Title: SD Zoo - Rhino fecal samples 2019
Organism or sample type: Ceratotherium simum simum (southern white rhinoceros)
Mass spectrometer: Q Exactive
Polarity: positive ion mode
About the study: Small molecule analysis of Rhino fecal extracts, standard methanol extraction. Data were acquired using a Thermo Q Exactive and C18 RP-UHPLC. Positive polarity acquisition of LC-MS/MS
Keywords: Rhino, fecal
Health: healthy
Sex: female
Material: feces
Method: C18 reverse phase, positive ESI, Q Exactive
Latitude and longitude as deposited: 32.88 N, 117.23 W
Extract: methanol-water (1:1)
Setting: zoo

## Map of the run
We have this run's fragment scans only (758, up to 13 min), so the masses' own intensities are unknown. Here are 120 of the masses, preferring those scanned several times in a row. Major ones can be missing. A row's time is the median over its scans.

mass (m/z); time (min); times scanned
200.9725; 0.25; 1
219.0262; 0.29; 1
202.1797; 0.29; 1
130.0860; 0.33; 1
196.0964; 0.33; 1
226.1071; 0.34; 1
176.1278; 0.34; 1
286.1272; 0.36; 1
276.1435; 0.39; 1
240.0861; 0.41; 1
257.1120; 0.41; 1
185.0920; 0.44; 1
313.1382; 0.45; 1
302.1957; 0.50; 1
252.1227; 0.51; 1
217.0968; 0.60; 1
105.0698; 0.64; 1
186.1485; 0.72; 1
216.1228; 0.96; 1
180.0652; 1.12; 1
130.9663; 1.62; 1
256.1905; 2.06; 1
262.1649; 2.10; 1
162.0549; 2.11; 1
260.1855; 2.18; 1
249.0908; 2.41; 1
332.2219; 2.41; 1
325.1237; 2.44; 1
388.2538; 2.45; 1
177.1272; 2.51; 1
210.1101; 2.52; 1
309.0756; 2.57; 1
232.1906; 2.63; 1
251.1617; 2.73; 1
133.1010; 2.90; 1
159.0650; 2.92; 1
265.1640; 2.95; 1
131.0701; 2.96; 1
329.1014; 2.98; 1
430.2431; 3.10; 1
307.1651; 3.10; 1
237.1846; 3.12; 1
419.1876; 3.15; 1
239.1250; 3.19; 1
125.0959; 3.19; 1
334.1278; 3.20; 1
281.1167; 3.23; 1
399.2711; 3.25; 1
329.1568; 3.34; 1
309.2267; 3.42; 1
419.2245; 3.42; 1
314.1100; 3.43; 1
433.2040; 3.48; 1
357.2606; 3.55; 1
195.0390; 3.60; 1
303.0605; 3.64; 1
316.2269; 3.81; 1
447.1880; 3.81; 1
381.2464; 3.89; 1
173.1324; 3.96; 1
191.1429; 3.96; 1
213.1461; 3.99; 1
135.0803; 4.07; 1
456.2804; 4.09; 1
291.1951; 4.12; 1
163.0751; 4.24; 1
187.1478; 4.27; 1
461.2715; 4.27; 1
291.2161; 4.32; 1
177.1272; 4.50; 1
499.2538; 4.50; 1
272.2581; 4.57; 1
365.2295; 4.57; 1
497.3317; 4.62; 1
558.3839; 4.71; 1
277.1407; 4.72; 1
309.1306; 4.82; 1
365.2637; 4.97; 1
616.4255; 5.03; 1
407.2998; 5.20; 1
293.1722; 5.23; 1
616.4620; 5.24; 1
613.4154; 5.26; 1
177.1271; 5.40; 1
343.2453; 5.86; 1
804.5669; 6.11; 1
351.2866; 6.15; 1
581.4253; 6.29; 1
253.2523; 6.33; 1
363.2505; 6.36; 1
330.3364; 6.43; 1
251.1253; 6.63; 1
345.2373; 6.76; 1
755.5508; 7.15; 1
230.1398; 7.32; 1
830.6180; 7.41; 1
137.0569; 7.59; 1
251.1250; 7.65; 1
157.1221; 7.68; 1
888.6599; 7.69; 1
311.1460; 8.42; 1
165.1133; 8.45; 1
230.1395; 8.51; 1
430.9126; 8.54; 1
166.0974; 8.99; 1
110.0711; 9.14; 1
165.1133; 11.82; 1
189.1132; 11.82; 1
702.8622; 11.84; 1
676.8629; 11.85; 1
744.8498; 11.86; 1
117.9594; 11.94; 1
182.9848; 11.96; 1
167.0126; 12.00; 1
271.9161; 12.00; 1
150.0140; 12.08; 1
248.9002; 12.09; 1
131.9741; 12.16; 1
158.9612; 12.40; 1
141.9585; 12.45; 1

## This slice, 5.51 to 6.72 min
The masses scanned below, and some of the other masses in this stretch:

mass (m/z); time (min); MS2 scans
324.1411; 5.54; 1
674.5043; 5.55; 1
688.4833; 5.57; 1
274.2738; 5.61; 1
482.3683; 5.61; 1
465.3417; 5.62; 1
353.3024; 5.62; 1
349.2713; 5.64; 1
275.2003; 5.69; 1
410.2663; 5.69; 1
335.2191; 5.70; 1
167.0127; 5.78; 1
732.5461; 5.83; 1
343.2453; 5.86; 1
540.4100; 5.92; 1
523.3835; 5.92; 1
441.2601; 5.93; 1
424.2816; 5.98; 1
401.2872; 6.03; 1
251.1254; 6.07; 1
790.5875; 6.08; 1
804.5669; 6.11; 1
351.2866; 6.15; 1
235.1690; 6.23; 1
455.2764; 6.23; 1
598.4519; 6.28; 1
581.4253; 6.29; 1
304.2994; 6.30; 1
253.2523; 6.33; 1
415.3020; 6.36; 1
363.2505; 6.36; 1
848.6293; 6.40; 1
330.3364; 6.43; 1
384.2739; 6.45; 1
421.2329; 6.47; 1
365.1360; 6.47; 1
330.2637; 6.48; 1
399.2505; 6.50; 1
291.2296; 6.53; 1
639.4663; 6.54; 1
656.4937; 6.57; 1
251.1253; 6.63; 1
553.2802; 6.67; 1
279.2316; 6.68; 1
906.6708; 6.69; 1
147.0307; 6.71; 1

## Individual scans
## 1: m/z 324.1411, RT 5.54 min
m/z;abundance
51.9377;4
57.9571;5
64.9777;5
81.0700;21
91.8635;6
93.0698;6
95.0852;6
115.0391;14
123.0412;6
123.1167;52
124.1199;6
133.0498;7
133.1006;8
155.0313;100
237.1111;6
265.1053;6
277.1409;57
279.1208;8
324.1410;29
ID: Ion C14H23NNaO6+, likely [M+Na]+ of C14H23NO6; structure open. (p = 0.95). Likely class: Fatty Acyls.
Assigned peaks: 81.0700: C6H9+ | 93.0698: C7H9+ | 95.0852: C7H11+ | 115.0391: C5H7O3+ | 123.0412: C5H8NaO2+ | 123.1167: C9H15+ | 133.0498: C5H9O4+ | 133.1006: C10H13+ | 155.0313: C5H8NaO4+ | 237.1111: C13H17O4+ | 265.1053: C12H18NaO5+ (C2H5NO lost) | 279.1208: C13H20NaO5+ (CH3NO lost) | 324.1410: precursor

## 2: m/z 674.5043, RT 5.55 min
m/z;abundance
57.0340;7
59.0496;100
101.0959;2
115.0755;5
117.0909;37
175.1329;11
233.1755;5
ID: C33H68O12, seen as [M+NH4]+; assigned to PPG (11), CC(O)COC(C)COC(C)COC(C)COC(C)COC(C)COC(C)COC(C)COC(C)COC(C)COC(C)CO. (p = 0.94). Likely class: Organooxygen compounds.
Assigned peaks: 57.0340: C3H5O+ | 59.0496: C3H7O+ | 115.0755: C6H11O2+ | 117.0909: C6H13O2+ | 175.1329: C9H19O3+ | 233.1755: C12H25O4+
Structure candidates for C33H68O12 [M+NH4]+, most likely first: PPG (11), CC(O)COC(C)COC(C)COC(C)COC(C)COC(C)COC(C)COC(C)COC(C)COC(C)COC(C)CO (94%) | none of these (6%)

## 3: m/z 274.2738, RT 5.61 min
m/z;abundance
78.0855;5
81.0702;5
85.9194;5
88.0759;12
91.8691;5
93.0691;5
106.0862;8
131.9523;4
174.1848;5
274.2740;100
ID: The ion is C16H36NO2+. (p = 1.00).
Assigned peaks: 81.0702: C6H9+ | 88.0759: C4H10NO+ | 93.0691: C7H9+ | 106.0862: C4H12NO2+ | 174.1848: C10H24NO+ | 274.2740: precursor

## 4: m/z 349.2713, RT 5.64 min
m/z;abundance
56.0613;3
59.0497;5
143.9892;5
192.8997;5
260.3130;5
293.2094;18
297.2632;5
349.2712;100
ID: Best ion formula, uncertain: C20H38NaO3+. Another ion of the same compound would help confirm this. (p = 0.56).
Assigned peaks: 59.0497: C3H7O+ | 293.2094: C16H30NaO3+ (C4H8 lost) | 349.2712: precursor

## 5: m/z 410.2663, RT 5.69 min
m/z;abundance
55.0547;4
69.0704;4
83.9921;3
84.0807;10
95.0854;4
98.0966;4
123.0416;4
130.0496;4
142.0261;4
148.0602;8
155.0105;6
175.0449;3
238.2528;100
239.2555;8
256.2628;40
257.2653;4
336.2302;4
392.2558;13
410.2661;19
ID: [M+H]+ of LPE O-14:1, C19H40NO6P. (p = 0.93).
Assigned peaks: 55.0547: C4H7+ | 84.0807: C5H10N+ | 130.0496: C5H8NO3+ | 142.0261: C2H9NO4P+ | 155.0105: C3H8O5P+ | 238.2528: C16H32N+ | 256.2628: C16H34NO+ | 336.2302: C16H35NO4P+ (C3H6O2 lost) | 392.2558: C19H39NO5P+ (H2O lost) | 410.2661: precursor

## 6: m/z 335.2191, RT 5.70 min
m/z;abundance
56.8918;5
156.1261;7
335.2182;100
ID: Best ion formula, uncertain: C18H32NaO4+. This scan alone may not settle the call.

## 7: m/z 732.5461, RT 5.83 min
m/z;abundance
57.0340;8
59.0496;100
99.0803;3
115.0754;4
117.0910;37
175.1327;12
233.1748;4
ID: C36H74O13, seen as [M+NH4]+; assigned to PPG (12), CC(O)COC(C)COC(C)COC(C)COC(C)COC(C)COC(C)COC(C)COC(C)COC(C)COC(C)COC(C)CO. (p = 0.95). Likely class: Organooxygen compounds.
Assigned peaks: 57.0340: C3H5O+ | 59.0496: C3H7O+ | 117.0910: C6H13O2+ | 175.1327: C9H19O3+
Structure candidates for C36H74O13 [M+NH4]+, most likely first: PPG (12), CC(O)COC(C)COC(C)COC(C)COC(C)COC(C)COC(C)COC(C)COC(C)COC(C)COC(C)COC(C)CO (95%) | none of these (5%)

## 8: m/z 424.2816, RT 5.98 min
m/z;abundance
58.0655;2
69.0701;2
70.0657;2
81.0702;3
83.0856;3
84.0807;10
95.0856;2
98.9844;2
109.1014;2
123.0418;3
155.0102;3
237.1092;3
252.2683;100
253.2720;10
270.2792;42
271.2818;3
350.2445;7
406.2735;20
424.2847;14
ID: Level 3: related to LPE O-16:1, with -CH2 (-14.0157 Da). So [M+H]+ of C20H42NO6P. Likely change: one CH2 fewer (demethylated form or lower homolog). The formula is firmer than the structure.
Assigned peaks: 69.0701: C5H9+ | 70.0657: C4H8N+ | 81.0702: C6H9+ | 83.0856: C6H11+ | 84.0807: C5H10N+ | 95.0856: C7H11+ | 98.9844: H4O4P+ | 155.0102: C3H8O5P+ | 252.2683: C17H34N+ | 270.2792: C17H36NO+ | 350.2445: C17H37NO4P+ (C3H6O2 lost) | 424.2847: precursor

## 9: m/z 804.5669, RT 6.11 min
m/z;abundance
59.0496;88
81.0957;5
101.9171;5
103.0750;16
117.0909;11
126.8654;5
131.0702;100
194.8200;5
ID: Best ion formula, uncertain: C39H82NO15+. (p = 0.69).
Assigned peaks: 59.0496: C3H7O+ | 103.0750: C5H11O2+ | 117.0909: C6H13O2+ | 131.0702: C6H11O3+
Structure candidates for C39H78O15 [M+NH4]+, most likely first: CC(O)COC(C)COC(C)COC(C)COC(C)COC(C)COC(C)COC(C)COC(C)COC(C)COC(C)COC(C)COC(C)C(=O)O (in silico) (11%) | CC(O)COC(C)COC(C)COC(C)COC(C)COC(C)COC(C)COC(C)COC(C)COC(C)COC(C)COC(C)COCCC(=O)O (6%) | none of these (83%)

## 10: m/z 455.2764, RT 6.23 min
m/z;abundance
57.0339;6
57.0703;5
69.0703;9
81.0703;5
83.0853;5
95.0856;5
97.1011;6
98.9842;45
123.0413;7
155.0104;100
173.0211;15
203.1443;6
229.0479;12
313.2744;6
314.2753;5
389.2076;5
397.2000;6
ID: Ion C21H44O8P+, likely [M+H]+ of C21H43O8P; structure open. (p = 0.96). Likely class: Glycerophospholipids.
Assigned peaks: 57.0339: C3H5O+ | 57.0703: C4H9+ | 69.0703: C5H9+ | 81.0703: C6H9+ | 83.0853: C6H11+ | 95.0856: C7H11+ | 97.1011: C7H13+ | 98.9842: H4O4P+ | 155.0104: C3H8O5P+ | 173.0211: C3H10O6P+ | 229.0479: C6H14O7P+ | 313.2744: C19H37O3+ | 389.2076: C19H34O6P+

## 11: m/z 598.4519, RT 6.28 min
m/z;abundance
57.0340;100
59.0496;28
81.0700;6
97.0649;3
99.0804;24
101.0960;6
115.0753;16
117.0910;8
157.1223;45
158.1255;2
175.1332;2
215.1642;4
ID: Ion C30H64NO10+, likely [M+NH4]+ of C30H60O10; structure open. (p = 0.95). Likely class: Organooxygen compounds.
Assigned peaks: 57.0340: C3H5O+ | 59.0496: C3H7O+ | 81.0700: C6H9+ | 99.0804: C6H11O+ | 101.0960: C6H13O+ | 115.0753: C6H11O2+ | 117.0910: C6H13O2+ | 157.1223: C9H17O2+ | 215.1642: C12H23O3+
Structure candidates for C30H60O10 [M+NH4]+, most likely first: C=CCOCC(C)OCC(C)OCC(C)OCC(C)OCC(C)OCC(C)OCC(C)OCC(C)OCC(C)O (in silico) (18%) | C=CCOC(C)COC(C)COC(C)COC(C)COC(C)COC(C)COC(C)COC(C)COC(C)CO (in silico) (5%) | none of these (77%)

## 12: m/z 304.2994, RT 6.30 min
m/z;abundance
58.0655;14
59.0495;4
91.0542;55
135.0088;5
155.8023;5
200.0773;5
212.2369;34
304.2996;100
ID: [M]+ of C21H38N: Benzododecinium, CCCCCCCCCCCC[N+](C)(C)Cc1ccccc1, or an isomer much like it. (p = 0.95). Likely class: Benzene and substituted derivatives.
Assigned peaks: 58.0655: C3H8N+ | 91.0542: C7H7+ | 212.2369: C14H30N+ (C7H8 lost) | 304.2996: precursor

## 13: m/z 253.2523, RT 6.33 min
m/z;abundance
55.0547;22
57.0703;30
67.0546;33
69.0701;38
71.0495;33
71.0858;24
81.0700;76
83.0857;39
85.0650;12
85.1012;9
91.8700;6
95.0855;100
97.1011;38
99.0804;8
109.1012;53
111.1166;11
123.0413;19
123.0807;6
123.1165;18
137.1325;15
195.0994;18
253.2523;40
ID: The ion is C17H33O+. (p = 1.00).
Assigned peaks: 55.0547: C4H7+ | 57.0703: C4H9+ | 67.0546: C5H7+ | 69.0701: C5H9+ | 71.0495: C4H7O+ | 71.0858: C5H11+ | 81.0700: C6H9+ | 83.0857: C6H11+ | 85.0650: C5H9O+ | 85.1012: C6H13+ | 95.0855: C7H11+ | 97.1011: C7H13+ | 99.0804: C6H11O+ | 109.1012: C8H13+ | 111.1166: C8H15+ | 123.1165: C9H15+ | 137.1325: C10H17+ | 253.2523: precursor

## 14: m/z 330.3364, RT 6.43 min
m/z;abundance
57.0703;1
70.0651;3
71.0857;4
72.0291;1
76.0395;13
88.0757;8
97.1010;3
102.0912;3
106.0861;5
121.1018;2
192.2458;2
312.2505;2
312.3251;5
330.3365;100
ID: The ion is C20H44NO2+. (p = 1.00).
Assigned peaks: 57.0703: C4H9+ | 71.0857: C5H11+ | 97.1010: C7H13+ | 121.1018: C9H13+ | 312.3251: C20H42NO+ (H2O lost) | 330.3365: precursor

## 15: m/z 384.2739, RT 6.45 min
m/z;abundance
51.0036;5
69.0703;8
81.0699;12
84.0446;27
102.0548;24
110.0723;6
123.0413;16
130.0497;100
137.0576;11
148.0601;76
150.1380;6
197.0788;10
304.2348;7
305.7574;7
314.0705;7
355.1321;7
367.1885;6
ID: A weak lead: FA 16:1 amide of glutamic acid, C21H37NO5, [M+H]+. (p = 0.59).
Assigned peaks: 69.0703: C5H9+ | 81.0699: C6H9+ | 84.0446: C4H6NO+ | 102.0548: C4H8NO2+ | 130.0497: C5H8NO3+ | 148.0601: C5H10NO4+

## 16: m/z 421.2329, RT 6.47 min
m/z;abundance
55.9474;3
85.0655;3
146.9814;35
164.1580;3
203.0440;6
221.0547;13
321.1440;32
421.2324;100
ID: Ion C18H39NaO7P+, likely [M+Na]+ of C18H39O7P; structure open. (p = 1.00). Likely class: Organic phosphoric acids and derivatives.
Assigned peaks: 85.0655: C5H9O+ | 146.9814: C2H5NaO4P+ | 203.0440: C6H13NaO4P+ | 221.0547: C6H15NaO5P+ | 321.1440: C12H27NaO6P+ | 421.2324: precursor
Structure candidates for C18H39O7P [M+Na]+, most likely first: Tri(butoxyethyl)phosphate, CCCCOCCOP(=O)(OCCOCCCC)OCCOCCCC (17%) | none of these (83%)

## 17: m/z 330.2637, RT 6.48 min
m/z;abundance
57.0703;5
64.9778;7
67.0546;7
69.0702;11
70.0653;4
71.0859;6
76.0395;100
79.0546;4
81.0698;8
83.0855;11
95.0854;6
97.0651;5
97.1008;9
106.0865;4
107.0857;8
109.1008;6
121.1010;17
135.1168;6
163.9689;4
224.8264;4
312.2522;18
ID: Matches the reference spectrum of 3-hydroxyhexadecanoyl glycine. Formula C18H35NO4, ion [M+H]+, structure CCCCCCCCCCCCCC(O)CC(=O)NCC(=O)O. Chain isomers are possible. Belongs to Organic acids and derivatives > Carboxylic acids and derivatives.
Assigned peaks: 57.0703: C4H9+ | 67.0546: C5H7+ | 69.0702: C5H9+ | 71.0859: C5H11+ | 76.0395: C2H6NO2+ | 79.0546: C6H7+ | 81.0698: C6H9+ | 83.0855: C6H11+ | 95.0854: C7H11+ | 97.0651: C6H9O+ | 97.1008: C7H13+ | 107.0857: C8H11+ | 109.1008: C8H13+ | 121.1010: C9H13+ | 135.1168: C10H15+ | 312.2522: C18H34NO3+ (H2O lost)

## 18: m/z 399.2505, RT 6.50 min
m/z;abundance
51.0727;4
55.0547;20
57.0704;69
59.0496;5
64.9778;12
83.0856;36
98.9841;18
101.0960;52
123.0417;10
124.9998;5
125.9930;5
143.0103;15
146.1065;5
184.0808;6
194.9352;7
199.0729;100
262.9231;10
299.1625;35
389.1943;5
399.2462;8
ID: Appears at about the same time as scan 16, and together they fit one molecule, C18H39O7P, as [M+Na]+ there and [M+H]+ here. C18H39O7P, seen as [M+H]+; assigned to Tri(butoxyethyl)phosphate, CCCCOCCOP(=O)(OCCOCCCC)OCCOCCCC. (p = 0.96). Likely class: Organic phosphoric acids and derivatives.
Assigned peaks: 55.0547: C4H7+ | 57.0704: C4H9+ (*CCCC) | 59.0496: C3H7O+ | 83.0856: C6H11+ | 98.9841: H4O4P+ | 101.0960: C6H13O+ (*CCOCCCC) | 124.9998: C2H6O4P+ | 143.0103: C2H8O5P+ | 199.0729: C6H16O5P+ | 299.1625: C12H28O6P+ (*OP(=O)(OCCOCCCC)OCCOCCCC) | 399.2462: precursor
Structure candidates for C18H39O7P [M+H]+, most likely first: Tri(butoxyethyl)phosphate, CCCCOCCOP(=O)(OCCOCCCC)OCCOCCCC (96%) | none of these (4%)

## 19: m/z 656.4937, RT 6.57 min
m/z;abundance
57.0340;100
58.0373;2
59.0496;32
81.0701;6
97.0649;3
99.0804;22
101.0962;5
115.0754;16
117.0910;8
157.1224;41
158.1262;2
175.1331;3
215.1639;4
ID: Ion C33H70NO11+, likely [M+NH4]+ of C33H66O11; structure open. (p = 0.96). Likely class: Organooxygen compounds.
Assigned peaks: 57.0340: C3H5O+ | 59.0496: C3H7O+ | 81.0701: C6H9+ | 99.0804: C6H11O+ | 101.0962: C6H13O+ | 115.0754: C6H11O2+ | 117.0910: C6H13O2+ | 157.1224: C9H17O2+ | 215.1639: C12H23O3+
Structure candidates for C33H66O11 [M+NH4]+, most likely first: C=CCOCC(C)OCC(C)OCC(C)OCC(C)OCC(C)OCC(C)OCC(C)OCC(C)OCC(C)OCC(C)O (in silico) (10%) | C=CCOC(C)COC(C)COC(C)COC(C)COC(C)COC(C)COC(C)COC(C)COC(C)COC(C)CO (in silico) (8%) | CCC(C)(C)C(=O)OCC(C)OCC(C)OCC(C)OCC(C)OCC(C)OCC(C)OCC(C)OCC(C)OCC(C)O (3%) | C=CCOCCCOCCCOCCCOCCCOCCCOCCCOCCCOCCCOCCCOCC(C)O (3%) | none of these (76%)

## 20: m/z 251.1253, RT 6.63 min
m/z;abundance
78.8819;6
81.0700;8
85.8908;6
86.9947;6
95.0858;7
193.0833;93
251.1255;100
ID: The ion is C12H20NaO4+. (p = 0.96).
Assigned peaks: 81.0700: C6H9+ | 95.0858: C7H11+ | 193.0833: C9H14NaO3+ (C3H6O lost) | 251.1255: precursor

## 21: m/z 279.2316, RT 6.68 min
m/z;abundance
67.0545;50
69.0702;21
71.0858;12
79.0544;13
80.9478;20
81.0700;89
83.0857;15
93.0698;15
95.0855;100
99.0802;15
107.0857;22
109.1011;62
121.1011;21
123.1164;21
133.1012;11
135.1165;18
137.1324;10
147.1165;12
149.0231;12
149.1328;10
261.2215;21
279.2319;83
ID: The ion is C18H31O2+. (p = 1.00). Likely class: Fatty Acyls.
Assigned peaks: 67.0545: C5H7+ | 69.0702: C5H9+ | 71.0858: C5H11+ | 79.0544: C6H7+ | 81.0700: C6H9+ | 83.0857: C6H11+ | 93.0698: C7H9+ | 95.0855: C7H11+ | 99.0802: C6H11O+ | 107.0857: C8H11+ | 109.1011: C8H13+ | 121.1011: C9H13+ | 123.1164: C9H15+ | 133.1012: C10H13+ | 135.1165: C10H15+ | 137.1324: C10H17+ | 147.1165: C11H15+ | 149.1328: C11H17+ | 261.2215: C18H29O+ (H2O lost) | 279.2319: precursor

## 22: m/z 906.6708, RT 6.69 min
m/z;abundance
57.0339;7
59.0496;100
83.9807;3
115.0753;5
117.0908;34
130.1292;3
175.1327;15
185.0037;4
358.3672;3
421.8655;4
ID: [M+NH4]+ of C45H92O16, probably CC(O)COC(C)COC(C)COC(C)COC(C)COC(C)COC(C)COC(C)COC(C)COC(C)COC(C)COC(C)COC(C)COC(C)COC(C)CO. (p = 0.78). Likely class: Organooxygen compounds.
Assigned peaks: 57.0339: C3H5O+ | 59.0496: C3H7O+ | 115.0753: C6H11O2+ | 117.0908: C6H13O2+ | 175.1327: C9H19O3+
Structure candidates for C45H92O16 [M+NH4]+, most likely first: CC(O)COC(C)COC(C)COC(C)COC(C)COC(C)COC(C)COC(C)COC(C)COC(C)COC(C)COC(C)COC(C)COC(C)COC(C)CO (78%) | none of these (22%)

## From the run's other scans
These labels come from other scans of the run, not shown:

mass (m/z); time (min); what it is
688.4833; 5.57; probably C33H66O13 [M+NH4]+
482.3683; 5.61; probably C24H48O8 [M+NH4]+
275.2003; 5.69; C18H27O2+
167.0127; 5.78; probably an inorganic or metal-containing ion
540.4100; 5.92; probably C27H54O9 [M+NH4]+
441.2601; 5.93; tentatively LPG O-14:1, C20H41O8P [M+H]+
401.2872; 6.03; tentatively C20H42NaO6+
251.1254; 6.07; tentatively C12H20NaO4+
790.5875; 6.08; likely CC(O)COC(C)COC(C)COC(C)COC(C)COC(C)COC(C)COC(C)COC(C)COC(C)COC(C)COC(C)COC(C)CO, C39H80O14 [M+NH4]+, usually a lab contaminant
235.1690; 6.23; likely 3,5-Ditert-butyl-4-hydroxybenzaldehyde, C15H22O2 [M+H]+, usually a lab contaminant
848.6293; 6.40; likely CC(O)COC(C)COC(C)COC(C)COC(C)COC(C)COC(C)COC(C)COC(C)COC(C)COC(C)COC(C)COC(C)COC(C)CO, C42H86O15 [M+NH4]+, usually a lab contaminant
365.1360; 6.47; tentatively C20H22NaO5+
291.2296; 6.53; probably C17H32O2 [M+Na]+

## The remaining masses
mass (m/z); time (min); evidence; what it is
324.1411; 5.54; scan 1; probably C14H23NO6 [M+Na]+
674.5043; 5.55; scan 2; PPG (11), C33H68O12 [M+NH4]+, usually a lab contaminant
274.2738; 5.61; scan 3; C16H36NO2+
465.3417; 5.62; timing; probably [M+H]+ of the molecule that gives 482.3683 (C24H48O8)
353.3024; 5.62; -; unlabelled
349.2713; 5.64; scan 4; tentatively C20H38NaO3+
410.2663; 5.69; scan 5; LPE O-14:1, C19H40NO6P [M+H]+
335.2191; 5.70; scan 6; tentatively C18H32NaO4+
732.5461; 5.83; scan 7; PPG (12), C36H74O13 [M+NH4]+, usually a lab contaminant
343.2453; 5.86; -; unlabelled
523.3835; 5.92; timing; probably [M+H]+ of the molecule that gives 540.4100 (C27H54O9)
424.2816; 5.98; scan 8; probably C20H42NO6P [M+H]+
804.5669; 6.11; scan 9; tentatively C39H82NO15+
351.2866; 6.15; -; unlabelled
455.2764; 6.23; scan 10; probably C21H43O8P [M+H]+
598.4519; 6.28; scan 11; probably C30H60O10 [M+NH4]+
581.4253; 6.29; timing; probably [M+H]+ of the molecule that gives 598.4519 (C30H60O10)
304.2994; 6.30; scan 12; Benzododecinium or an isomer, C21H38N [M]+, usually a lab contaminant
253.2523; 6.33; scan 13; C17H33O+
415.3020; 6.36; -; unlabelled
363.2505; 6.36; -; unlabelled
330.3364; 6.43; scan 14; C20H44NO2+
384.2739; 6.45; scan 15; tentatively FA 16:1 amide of glutamic acid, C21H37NO5 [M+H]+
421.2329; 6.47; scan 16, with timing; probably [M+Na]+ of the molecule that gives 399.2505 (Tri(butoxyethyl)phosphate), usually a lab contaminant
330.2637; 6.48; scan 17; putatively 3-hydroxyhexadecanoyl glycine or an isomer, C18H35NO4 [M+H]+
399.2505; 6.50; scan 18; Tri(butoxyethyl)phosphate, C18H39O7P [M+H]+, usually a lab contaminant
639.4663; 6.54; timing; probably [M+H]+ of the molecule that gives 656.4937 (C33H66O11)
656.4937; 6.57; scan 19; probably C33H66O11 [M+NH4]+
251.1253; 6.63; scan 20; C12H20NaO4+
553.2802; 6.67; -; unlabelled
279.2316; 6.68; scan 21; C18H31O2+
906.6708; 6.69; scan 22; likely CC(O)COC(C)COC(C)COC(C)COC(C)COC(C)COC(C)COC(C)COC(C)COC(C)COC(C)COC(C)COC(C)COC(C)COC(C)CO, C45H92O16 [M+NH4]+, usually a lab contaminant
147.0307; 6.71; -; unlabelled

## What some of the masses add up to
- At 5.61 min, 2 masses probably come from one molecule, C24H48O8: 482.3683 [M+NH4]+ and 465.3417 [M+H]+.
- At 5.92 min, 2 masses probably come from one molecule, C27H54O9: 540.4100 [M+NH4]+ and 523.3835 [M+H]+.
- At 6.28 min, 2 masses probably come from one molecule, C30H60O10: 598.4519 [M+NH4]+ and 581.4253 [M+H]+.
- At 6.50 min, 2 masses probably come from one molecule, Tri(butoxyethyl)phosphate (C18H39O7P), usually a lab contaminant: 399.2505 [M+H]+ and 421.2329 [M+Na]+.
- At 6.57 min, 2 masses probably come from one molecule, C33H66O11: 656.4937 [M+NH4]+ and 639.4663 [M+H]+.